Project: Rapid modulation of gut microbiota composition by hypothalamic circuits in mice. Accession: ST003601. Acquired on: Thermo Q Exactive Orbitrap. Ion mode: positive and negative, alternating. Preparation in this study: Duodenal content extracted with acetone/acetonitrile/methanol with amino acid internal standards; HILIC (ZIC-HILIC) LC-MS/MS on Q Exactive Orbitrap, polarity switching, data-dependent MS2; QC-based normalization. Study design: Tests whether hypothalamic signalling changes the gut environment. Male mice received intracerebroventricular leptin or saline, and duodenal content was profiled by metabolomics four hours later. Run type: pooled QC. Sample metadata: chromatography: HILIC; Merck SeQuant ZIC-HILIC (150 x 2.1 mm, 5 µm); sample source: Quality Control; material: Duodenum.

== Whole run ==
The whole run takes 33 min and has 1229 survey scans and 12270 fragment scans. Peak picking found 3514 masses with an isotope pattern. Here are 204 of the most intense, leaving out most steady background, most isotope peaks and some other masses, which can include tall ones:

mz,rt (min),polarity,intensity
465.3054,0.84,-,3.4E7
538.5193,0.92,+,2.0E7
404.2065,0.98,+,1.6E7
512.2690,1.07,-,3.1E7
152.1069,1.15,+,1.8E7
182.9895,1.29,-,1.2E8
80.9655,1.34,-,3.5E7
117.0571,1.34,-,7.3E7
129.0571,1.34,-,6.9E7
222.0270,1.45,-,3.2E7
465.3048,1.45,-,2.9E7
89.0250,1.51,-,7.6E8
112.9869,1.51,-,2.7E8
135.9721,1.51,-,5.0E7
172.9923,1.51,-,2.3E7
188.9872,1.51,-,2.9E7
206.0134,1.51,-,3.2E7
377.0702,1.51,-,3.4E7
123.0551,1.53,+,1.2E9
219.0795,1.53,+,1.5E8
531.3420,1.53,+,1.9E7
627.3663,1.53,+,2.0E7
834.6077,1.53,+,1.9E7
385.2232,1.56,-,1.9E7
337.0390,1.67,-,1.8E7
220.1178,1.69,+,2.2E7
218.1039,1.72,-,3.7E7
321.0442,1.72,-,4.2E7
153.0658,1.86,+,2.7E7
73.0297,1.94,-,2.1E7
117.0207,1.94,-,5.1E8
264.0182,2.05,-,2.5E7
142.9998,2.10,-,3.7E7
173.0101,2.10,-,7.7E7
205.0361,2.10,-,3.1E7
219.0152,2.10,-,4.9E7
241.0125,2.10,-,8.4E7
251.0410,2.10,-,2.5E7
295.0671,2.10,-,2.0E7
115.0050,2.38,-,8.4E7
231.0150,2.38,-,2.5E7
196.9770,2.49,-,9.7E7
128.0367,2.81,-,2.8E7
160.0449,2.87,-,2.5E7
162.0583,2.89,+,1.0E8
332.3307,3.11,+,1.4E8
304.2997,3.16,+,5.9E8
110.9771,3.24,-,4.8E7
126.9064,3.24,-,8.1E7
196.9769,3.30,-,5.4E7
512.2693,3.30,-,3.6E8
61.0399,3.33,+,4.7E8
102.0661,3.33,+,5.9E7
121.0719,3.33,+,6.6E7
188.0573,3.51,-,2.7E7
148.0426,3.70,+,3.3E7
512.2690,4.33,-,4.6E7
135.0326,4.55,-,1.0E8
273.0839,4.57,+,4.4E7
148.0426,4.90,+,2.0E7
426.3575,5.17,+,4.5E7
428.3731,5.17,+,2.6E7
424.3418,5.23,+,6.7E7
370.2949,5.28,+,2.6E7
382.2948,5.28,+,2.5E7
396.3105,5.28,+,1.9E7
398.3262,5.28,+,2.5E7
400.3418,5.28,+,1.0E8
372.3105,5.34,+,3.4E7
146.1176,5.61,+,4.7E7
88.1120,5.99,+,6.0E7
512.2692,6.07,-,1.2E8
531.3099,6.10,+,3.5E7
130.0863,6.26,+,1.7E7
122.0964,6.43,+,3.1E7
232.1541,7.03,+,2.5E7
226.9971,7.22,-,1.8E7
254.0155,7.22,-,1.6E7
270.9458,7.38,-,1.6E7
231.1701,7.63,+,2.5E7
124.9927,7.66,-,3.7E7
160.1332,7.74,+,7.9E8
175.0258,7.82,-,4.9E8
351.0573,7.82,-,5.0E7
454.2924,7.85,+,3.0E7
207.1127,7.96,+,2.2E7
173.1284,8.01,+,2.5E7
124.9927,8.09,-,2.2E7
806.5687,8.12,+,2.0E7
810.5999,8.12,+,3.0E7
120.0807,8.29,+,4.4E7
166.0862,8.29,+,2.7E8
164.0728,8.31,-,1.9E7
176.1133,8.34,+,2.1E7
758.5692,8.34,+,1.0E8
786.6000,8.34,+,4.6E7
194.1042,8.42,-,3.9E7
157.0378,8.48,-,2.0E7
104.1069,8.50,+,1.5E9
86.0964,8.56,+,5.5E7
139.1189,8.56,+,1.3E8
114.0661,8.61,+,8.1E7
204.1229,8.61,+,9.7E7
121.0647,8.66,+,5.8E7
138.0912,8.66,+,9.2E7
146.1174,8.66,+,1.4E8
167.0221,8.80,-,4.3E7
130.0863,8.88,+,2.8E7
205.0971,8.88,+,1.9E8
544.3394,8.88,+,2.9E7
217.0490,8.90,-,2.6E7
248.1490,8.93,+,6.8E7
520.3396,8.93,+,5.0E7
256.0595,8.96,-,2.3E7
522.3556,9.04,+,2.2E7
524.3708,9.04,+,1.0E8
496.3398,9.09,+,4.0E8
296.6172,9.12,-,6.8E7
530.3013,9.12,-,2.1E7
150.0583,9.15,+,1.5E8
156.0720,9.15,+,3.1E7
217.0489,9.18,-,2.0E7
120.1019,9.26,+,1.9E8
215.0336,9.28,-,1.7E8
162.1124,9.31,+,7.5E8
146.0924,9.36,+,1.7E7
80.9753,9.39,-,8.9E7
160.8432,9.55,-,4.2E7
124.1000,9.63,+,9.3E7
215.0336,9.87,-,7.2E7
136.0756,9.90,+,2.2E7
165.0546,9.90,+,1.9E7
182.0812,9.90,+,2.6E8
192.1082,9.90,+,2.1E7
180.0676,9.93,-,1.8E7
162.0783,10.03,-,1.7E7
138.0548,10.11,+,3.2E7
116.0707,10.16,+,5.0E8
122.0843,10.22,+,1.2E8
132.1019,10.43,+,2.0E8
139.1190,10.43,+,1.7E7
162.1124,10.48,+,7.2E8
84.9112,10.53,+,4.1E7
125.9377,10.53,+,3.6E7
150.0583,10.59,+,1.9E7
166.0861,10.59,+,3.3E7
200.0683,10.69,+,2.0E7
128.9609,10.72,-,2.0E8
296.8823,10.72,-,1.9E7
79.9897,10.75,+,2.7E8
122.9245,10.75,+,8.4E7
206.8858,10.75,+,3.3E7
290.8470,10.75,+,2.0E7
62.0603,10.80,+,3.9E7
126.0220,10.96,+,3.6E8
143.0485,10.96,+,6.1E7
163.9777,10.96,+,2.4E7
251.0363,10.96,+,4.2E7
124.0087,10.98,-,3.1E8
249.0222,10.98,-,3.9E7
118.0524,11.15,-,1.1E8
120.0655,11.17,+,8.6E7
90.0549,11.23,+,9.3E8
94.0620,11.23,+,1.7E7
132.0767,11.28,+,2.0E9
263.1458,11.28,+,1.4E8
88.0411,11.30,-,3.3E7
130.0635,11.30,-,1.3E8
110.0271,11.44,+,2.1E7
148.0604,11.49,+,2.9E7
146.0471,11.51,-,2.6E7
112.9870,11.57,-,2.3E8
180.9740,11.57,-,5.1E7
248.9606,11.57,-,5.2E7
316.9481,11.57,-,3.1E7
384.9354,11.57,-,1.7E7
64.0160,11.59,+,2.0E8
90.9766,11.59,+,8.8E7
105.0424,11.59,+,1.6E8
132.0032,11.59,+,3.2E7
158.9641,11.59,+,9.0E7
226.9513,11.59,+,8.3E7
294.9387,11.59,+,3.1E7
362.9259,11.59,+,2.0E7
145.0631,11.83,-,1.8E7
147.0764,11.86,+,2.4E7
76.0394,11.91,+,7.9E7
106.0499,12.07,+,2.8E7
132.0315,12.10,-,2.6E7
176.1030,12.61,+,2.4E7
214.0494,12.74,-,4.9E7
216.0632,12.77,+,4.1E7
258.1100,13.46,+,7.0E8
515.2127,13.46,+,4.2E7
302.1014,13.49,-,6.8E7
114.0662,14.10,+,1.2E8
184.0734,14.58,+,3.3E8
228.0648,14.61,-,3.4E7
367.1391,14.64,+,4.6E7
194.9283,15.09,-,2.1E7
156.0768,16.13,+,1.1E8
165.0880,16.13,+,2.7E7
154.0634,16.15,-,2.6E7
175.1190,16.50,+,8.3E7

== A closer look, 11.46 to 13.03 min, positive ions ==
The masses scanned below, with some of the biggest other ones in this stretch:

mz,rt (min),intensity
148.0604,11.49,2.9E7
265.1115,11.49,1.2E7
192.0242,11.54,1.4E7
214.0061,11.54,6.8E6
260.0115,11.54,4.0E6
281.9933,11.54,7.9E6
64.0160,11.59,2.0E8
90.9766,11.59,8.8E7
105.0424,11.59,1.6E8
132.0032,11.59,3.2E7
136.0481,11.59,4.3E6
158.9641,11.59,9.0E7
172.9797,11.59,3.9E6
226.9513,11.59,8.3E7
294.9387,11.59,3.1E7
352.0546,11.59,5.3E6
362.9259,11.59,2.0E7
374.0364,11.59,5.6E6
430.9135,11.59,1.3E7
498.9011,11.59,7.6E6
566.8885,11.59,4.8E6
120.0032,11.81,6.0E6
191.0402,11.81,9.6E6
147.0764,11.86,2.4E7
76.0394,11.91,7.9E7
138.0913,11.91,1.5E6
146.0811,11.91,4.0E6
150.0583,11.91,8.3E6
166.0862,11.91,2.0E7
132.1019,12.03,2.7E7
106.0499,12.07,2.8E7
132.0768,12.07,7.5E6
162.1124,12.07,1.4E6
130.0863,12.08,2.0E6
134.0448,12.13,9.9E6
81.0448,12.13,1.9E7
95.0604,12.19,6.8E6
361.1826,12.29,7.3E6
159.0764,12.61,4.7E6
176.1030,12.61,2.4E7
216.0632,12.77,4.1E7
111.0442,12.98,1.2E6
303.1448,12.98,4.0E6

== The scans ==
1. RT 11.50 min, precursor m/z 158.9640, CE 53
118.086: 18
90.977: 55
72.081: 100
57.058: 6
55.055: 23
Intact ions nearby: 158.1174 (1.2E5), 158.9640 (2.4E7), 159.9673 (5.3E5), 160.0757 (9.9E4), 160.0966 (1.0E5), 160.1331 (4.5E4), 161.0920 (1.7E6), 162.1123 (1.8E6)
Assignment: Unknown.

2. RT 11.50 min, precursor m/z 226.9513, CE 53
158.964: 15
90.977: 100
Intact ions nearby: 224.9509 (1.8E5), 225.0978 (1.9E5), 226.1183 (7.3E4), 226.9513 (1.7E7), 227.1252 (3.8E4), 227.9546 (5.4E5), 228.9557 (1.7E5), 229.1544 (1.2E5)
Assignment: Likely salt cluster ion. Estimated probability 0.97.

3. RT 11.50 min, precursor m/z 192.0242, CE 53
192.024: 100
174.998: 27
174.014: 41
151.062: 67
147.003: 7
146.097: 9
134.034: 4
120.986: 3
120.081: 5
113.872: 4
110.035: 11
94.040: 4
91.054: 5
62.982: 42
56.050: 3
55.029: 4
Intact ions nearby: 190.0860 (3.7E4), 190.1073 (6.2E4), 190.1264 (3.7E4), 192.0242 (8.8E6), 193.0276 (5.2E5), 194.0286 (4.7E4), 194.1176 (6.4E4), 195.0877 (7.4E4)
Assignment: Mass differences fit NH3 to 174.998, H2O to 174.014, CH3NO to 147.003, C5H7NO3 to 62.982. Fragments with one fitting formula: 94.040 C4H4N3+.

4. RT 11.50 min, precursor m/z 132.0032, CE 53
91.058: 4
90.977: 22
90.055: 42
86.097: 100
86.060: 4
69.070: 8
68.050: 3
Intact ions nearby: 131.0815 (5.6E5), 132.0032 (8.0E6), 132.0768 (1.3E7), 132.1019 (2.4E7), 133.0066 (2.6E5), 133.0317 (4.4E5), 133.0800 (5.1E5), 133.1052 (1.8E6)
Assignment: No confident match or formula. The spectrum may be mixed.

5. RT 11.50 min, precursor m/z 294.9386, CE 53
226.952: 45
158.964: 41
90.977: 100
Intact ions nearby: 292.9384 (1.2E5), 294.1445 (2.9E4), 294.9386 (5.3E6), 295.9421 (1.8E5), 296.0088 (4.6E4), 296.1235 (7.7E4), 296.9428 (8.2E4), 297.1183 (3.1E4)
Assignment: Likely salt cluster ion. Estimated probability 0.80.

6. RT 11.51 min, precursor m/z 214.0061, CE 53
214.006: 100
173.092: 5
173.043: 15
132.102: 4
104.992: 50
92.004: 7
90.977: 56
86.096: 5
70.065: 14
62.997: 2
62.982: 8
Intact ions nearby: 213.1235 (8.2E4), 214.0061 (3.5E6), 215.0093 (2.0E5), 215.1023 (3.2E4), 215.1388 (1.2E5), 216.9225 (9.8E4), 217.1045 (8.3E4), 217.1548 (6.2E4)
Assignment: Likely salt cluster ion: C5H7NO4Na3+. Estimated probability 0.97.

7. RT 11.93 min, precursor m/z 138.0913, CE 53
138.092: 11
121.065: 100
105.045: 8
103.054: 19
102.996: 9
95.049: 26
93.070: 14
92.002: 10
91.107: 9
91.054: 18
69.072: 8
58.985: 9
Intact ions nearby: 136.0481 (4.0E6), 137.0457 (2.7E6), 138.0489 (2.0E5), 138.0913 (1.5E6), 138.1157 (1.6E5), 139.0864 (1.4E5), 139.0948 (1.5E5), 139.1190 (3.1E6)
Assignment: Ion formula C8H12NO+; adduct and structure open. Estimated probability 1.00. Likely class: Benzene and substituted derivatives.
Fragment ions: m/z 138.092 C8H12NO+ precursor; m/z 121.065 C8H9O+ (loss of NH3); m/z 103.054 C8H7+ (loss of H2O + NH3); m/z 95.049 C6H7O+ (loss of C2H5N); m/z 93.070 C7H9+ (loss of CH3NO); m/z 91.054 C7H7+ (loss of CH5NO)

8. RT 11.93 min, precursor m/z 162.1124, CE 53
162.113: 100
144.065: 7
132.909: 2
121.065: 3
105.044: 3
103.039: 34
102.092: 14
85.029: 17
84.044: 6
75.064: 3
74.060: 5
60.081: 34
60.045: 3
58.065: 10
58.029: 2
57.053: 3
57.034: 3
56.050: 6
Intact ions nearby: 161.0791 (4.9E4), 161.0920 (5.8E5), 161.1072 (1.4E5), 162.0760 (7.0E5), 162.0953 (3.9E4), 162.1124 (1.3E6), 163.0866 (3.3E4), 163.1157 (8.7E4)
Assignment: Ion formula C7H16NO3+; adduct and structure open. Estimated probability 1.00. Likely class: Organonitrogen compounds.
Fragment ions: m/z 162.113 C7H16NO3+ precursor; m/z 103.039 C4H7O3+ (loss of C3H9N); m/z 102.092 C5H12NO+ (loss of C2H4O2); m/z 85.029 C4H5O2+; m/z 84.044 C4H6NO+; m/z 74.060 C3H8NO+ (loss of C4H8O2); m/z 60.081 C3H10N+; m/z 60.045 C2H6NO+; m/z 58.065 C3H8N+; m/z 58.029 C2H4NO+; m/z 57.034 C3H5O+; m/z 56.050 C3H6N+

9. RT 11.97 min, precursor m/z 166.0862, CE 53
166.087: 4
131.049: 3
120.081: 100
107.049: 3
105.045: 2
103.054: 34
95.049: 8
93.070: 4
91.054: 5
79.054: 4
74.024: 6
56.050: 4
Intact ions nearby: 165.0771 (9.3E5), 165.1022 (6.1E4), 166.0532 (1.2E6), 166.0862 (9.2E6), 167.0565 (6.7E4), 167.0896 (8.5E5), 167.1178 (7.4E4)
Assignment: C9H11NO2, seen as [M+H]+. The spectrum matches Phenylalanine, NC(Cc1ccccc1)C(=O)O (MSI level 2). (Organic acids and derivatives / Carboxylic acids and derivatives).
Fragment ions: m/z 166.087 C9H12NO2+ precursor; m/z 120.081 C8H10N+ phenylalanine immonium; m/z 107.049 C7H7O+ (loss of C2H5NO); m/z 103.054 C8H7+ (loss of CH5NO2); m/z 95.049 C6H7O+ (loss of C3H5NO); m/z 93.070 C7H9+ (piece *Cc1ccccc1); m/z 91.054 C7H7+ benzyl/tropylium; m/z 79.054 C6H7+ (piece *c1ccccc1)

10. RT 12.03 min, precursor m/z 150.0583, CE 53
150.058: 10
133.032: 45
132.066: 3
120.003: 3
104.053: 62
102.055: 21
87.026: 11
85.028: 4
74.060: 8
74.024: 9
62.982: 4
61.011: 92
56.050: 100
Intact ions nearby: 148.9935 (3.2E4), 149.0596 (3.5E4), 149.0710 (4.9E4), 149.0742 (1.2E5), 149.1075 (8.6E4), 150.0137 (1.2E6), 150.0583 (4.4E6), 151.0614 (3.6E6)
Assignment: Level 2: Methionine | C5H11NO2S | [M+H]+ | CSCCC(N)C(=O)O. Compound class: Organic acids and derivatives > Carboxylic acids and derivatives.
Fragment ions: m/z 150.058 C5H12NO2S+ precursor; m/z 133.032 C5H9O2S+ (loss of NH3); m/z 104.053 C4H10NS+ (loss of CH2O2); m/z 102.055 C4H8NO2+ (loss of CH4S); m/z 87.026 C4H7S+ (loss of CH5NO2); m/z 85.028 C4H5O2+; m/z 74.060 C3H8NO+ (loss of C2H4OS); m/z 74.024 C2H4NO2+ (loss of C3H8S); m/z 61.011 C2H5S+ (loss of C3H7NO2); m/z 56.050 C3H6N+ (loss of C2H6O2S)

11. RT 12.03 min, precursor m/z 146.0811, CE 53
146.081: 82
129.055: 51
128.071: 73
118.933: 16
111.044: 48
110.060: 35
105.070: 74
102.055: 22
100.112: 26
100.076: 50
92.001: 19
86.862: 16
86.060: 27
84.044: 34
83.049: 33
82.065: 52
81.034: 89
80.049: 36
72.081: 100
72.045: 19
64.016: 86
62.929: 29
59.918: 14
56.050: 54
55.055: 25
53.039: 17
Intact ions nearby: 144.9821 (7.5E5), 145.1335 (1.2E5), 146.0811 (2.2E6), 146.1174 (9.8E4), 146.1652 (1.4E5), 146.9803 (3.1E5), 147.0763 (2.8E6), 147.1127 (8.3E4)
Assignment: Ion C6H12NO3+, likely [M+H]+ of C6H11NO3; structure open. Estimated probability 0.76.
Fragment ions: m/z 146.081 C6H12NO3+ precursor; m/z 129.055 C6H9O3+ (loss of NH3); m/z 128.071 C6H10NO2+ (loss of H2O); m/z 111.044 C6H7O2+ (loss of H2O + NH3); m/z 110.060 C6H8NO+ (loss of 2 H2O); m/z 102.055 C4H8NO2+ (loss of C2H4O); m/z 100.076 C5H10NO+ (loss of CH2O2); m/z 86.060 C4H8NO+ (loss of C2H4O2); m/z 84.044 C4H6NO+ (loss of C2H6O2); m/z 83.049 C5H7O+ (loss of CH5NO2); m/z 82.065 C5H8N+ (loss of CH2O2 + H2O); m/z 81.034 C5H5O+; m/z 80.049 C5H6N+; m/z 72.081 C4H10N+ (loss of C2H2O3); m/z 72.045 C3H6NO+ (loss of C3H6O2); m/z 56.050 C3H6N+ (loss of C3H6O3); m/z 55.055 C4H7+ (loss of C2H5NO3); m/z 53.039 C4H5+ (loss of C2H7NO3)
Structure candidates for C6H11NO3 [M+H]+, most likely first: 2-amino-5-hydroxyhex-5-enoic acid, C=C(O)CCC(N)C(=O)O 0.05; 2-amino-3-(hydroxymethyl)pent-3-enoic acid, CC=C(CO)C(N)C(=O)O 0.04; 6-amino-2-oxohexanoic acid, NCCCCC(=O)C(=O)O 0.04; 3-amino-4-methyl-2-oxopentanoic acid, CC(C)C(N)C(=O)C(=O)O 0.03; not listed 0.84

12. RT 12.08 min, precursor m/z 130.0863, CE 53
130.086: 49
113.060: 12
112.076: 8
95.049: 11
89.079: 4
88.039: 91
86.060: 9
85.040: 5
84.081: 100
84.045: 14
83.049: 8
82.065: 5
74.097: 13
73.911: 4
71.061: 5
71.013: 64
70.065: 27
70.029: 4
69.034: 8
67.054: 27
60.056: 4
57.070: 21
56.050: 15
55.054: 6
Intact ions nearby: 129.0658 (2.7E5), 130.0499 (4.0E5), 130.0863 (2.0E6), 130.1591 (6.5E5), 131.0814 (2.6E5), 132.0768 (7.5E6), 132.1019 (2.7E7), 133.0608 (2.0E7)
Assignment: Ion C6H12NO2+, likely [M+H]+ of C6H11NO2; structure open. Estimated probability 0.84.
Fragment ions: m/z 130.086 C6H12NO2+ precursor; m/z 113.060 C6H9O2+ (loss of NH3); m/z 112.076 C6H10NO+ (loss of H2O); m/z 95.049 C6H7O+ (loss of H2O + NH3); m/z 88.039 C3H6NO2+ (loss of C3H6); m/z 86.060 C4H8NO+ (loss of C2H4O); m/z 84.081 C5H10N+ (loss of CH2O2); m/z 84.045 C4H6NO+ (loss of C2H6O); m/z 83.049 C5H7O+ (loss of CH5NO); m/z 82.065 C5H8N+ (loss of CH4O2); m/z 74.097 C4H12N+ (loss of C2O2); m/z 71.013 C3H3O2+ (loss of C3H9N); m/z 70.065 C4H8N+ (loss of C2H4O2); m/z 70.029 C3H4NO+ (loss of C3H8O); m/z 69.034 C4H5O+ (loss of C2H7NO); m/z 67.054 C5H7+ (loss of CH5NO2); m/z 57.070 C4H9+ (loss of C2H3NO2); m/z 56.050 C3H6N+ (loss of C3H6O2); m/z 55.054 C4H7+ (loss of C2H5NO2)

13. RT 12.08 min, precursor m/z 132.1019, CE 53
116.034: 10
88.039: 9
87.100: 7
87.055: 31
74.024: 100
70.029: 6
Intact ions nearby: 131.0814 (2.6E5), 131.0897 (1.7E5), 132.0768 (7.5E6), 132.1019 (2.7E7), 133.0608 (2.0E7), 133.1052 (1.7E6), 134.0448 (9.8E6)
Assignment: Ion C6H14NO2+, likely [M+H]+ of C6H13NO2; structure open. Estimated probability 0.99. Likely class: Carboxylic acids and derivatives.
Fragment ions: m/z 88.039 C3H6NO2+ (loss of C3H8); m/z 74.024 C2H4NO2+ (loss of C4H10); m/z 70.029 C3H4NO+
Structure candidates for C6H13NO2 [M+H]+, most likely first: Leucine, CC(C)CC(N)C(=O)O 0.38; Isoleucine, CCC(C)C(N)C(=O)O 0.03; not listed 0.59

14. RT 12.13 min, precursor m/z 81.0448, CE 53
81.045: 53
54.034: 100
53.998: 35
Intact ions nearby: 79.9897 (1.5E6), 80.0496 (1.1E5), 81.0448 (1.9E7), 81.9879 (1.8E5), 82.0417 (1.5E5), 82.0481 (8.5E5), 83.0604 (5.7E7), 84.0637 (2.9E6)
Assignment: Ion C4H5N2+, likely [M+H]+ of C4H4N2; structure open. Estimated probability 0.90.
Fragment ions: m/z 81.045 C4H5N2+ precursor; m/z 54.034 C3H4N+ (loss of HCN)

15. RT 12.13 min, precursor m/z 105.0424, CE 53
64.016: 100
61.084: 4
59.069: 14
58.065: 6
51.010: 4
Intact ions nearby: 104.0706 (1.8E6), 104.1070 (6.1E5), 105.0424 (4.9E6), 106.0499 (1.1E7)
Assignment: Ion formula C4H6N2Na+; adduct and structure open. Another ion of the same compound would help confirm this. Estimated probability 0.94.
Fragment ions: m/z 64.016 C2H3NNa+ (loss of C2H3N)

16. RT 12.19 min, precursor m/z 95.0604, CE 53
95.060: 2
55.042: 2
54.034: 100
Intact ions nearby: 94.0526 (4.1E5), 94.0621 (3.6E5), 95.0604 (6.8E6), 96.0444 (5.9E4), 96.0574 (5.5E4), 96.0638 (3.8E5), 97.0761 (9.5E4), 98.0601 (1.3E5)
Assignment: Ion formula C5H7N2+; adduct and structure open. Estimated probability 1.00.
Fragment ions: m/z 95.060 C5H7N2+ precursor; m/z 54.034 C3H4N+ (loss of C2H3N)

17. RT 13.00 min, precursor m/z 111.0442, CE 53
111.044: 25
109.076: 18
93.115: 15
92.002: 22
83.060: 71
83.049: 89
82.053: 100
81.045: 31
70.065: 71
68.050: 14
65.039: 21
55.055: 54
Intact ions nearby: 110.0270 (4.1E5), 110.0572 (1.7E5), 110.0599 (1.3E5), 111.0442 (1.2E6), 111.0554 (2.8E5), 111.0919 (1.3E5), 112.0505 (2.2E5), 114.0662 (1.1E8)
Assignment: Mass differences fit CO to 83.049, CH2O2 to 65.039. Fragments with one fitting formula: 83.049 C5H7O+, 81.045 C4H5N2+, 65.039 C5H5+, 55.055 C4H7+.

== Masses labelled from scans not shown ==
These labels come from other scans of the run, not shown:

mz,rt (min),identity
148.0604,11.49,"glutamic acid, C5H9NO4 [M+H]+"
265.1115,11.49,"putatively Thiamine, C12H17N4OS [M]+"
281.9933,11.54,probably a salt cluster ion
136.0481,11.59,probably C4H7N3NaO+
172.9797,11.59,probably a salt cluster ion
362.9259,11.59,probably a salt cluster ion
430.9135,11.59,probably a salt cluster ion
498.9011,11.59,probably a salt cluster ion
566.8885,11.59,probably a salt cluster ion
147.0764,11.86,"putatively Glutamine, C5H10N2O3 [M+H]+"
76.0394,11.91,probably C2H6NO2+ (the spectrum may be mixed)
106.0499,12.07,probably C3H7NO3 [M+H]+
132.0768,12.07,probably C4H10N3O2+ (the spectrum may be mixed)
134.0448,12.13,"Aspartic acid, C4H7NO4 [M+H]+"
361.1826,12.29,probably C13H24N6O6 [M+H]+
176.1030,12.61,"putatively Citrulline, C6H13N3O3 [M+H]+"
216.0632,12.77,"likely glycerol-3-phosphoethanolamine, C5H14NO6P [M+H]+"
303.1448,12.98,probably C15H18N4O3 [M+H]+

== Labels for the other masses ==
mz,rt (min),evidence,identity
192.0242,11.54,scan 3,not assigned
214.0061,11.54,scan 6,probably a salt cluster ion
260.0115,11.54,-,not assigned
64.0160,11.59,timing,probably an in-source fragment of the molecule that gives 105.0424 (C4H6N2Na+)
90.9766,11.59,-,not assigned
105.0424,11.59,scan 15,probably C4H6N2Na+
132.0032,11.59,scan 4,not assigned
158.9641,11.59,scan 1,not assigned
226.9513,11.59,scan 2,probably a salt cluster ion
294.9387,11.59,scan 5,probably a salt cluster ion
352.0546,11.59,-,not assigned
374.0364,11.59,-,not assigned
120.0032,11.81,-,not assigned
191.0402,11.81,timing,probably [M+2Na-H]+ of the molecule that gives 147.0764 (putatively Glutamine)
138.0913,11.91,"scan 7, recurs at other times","C8H12NO+ (perhaps background, or a peak's tail)"
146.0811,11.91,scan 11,probably C6H11NO3 [M+H]+
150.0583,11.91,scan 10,"putatively Methionine, C5H11NO2S [M+H]+"
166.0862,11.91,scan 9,"putatively Phenylalanine, C9H11NO2 [M+H]+"
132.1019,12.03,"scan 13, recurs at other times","probably C6H13NO2 [M+H]+ (perhaps background, or a peak's tail)"
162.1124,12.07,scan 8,C7H16NO3+
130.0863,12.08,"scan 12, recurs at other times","probably C6H11NO2 [M+H]+ (perhaps background, or a peak's tail)"
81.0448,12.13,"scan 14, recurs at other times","probably C4H4N2 [M+H]+ (perhaps background, or a peak's tail)"
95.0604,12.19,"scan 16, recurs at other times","C5H7N2+ (perhaps background, or a peak's tail)"
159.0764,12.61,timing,probably [M+H-NH3]+ of the molecule that gives 176.1030 (putatively Citrulline)
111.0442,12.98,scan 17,not assigned

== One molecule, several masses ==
- At 11.86 min, 2 masses probably come from one molecule, putatively Glutamine (C5H10N2O3): 147.0764 [M+H]+ and 191.0402 [M+2Na-H]+.
- At 12.61 min, 2 masses probably come from one molecule, putatively Citrulline (C6H13N3O3): 176.1030 [M+H]+ and 159.0764 [M+H-NH3]+.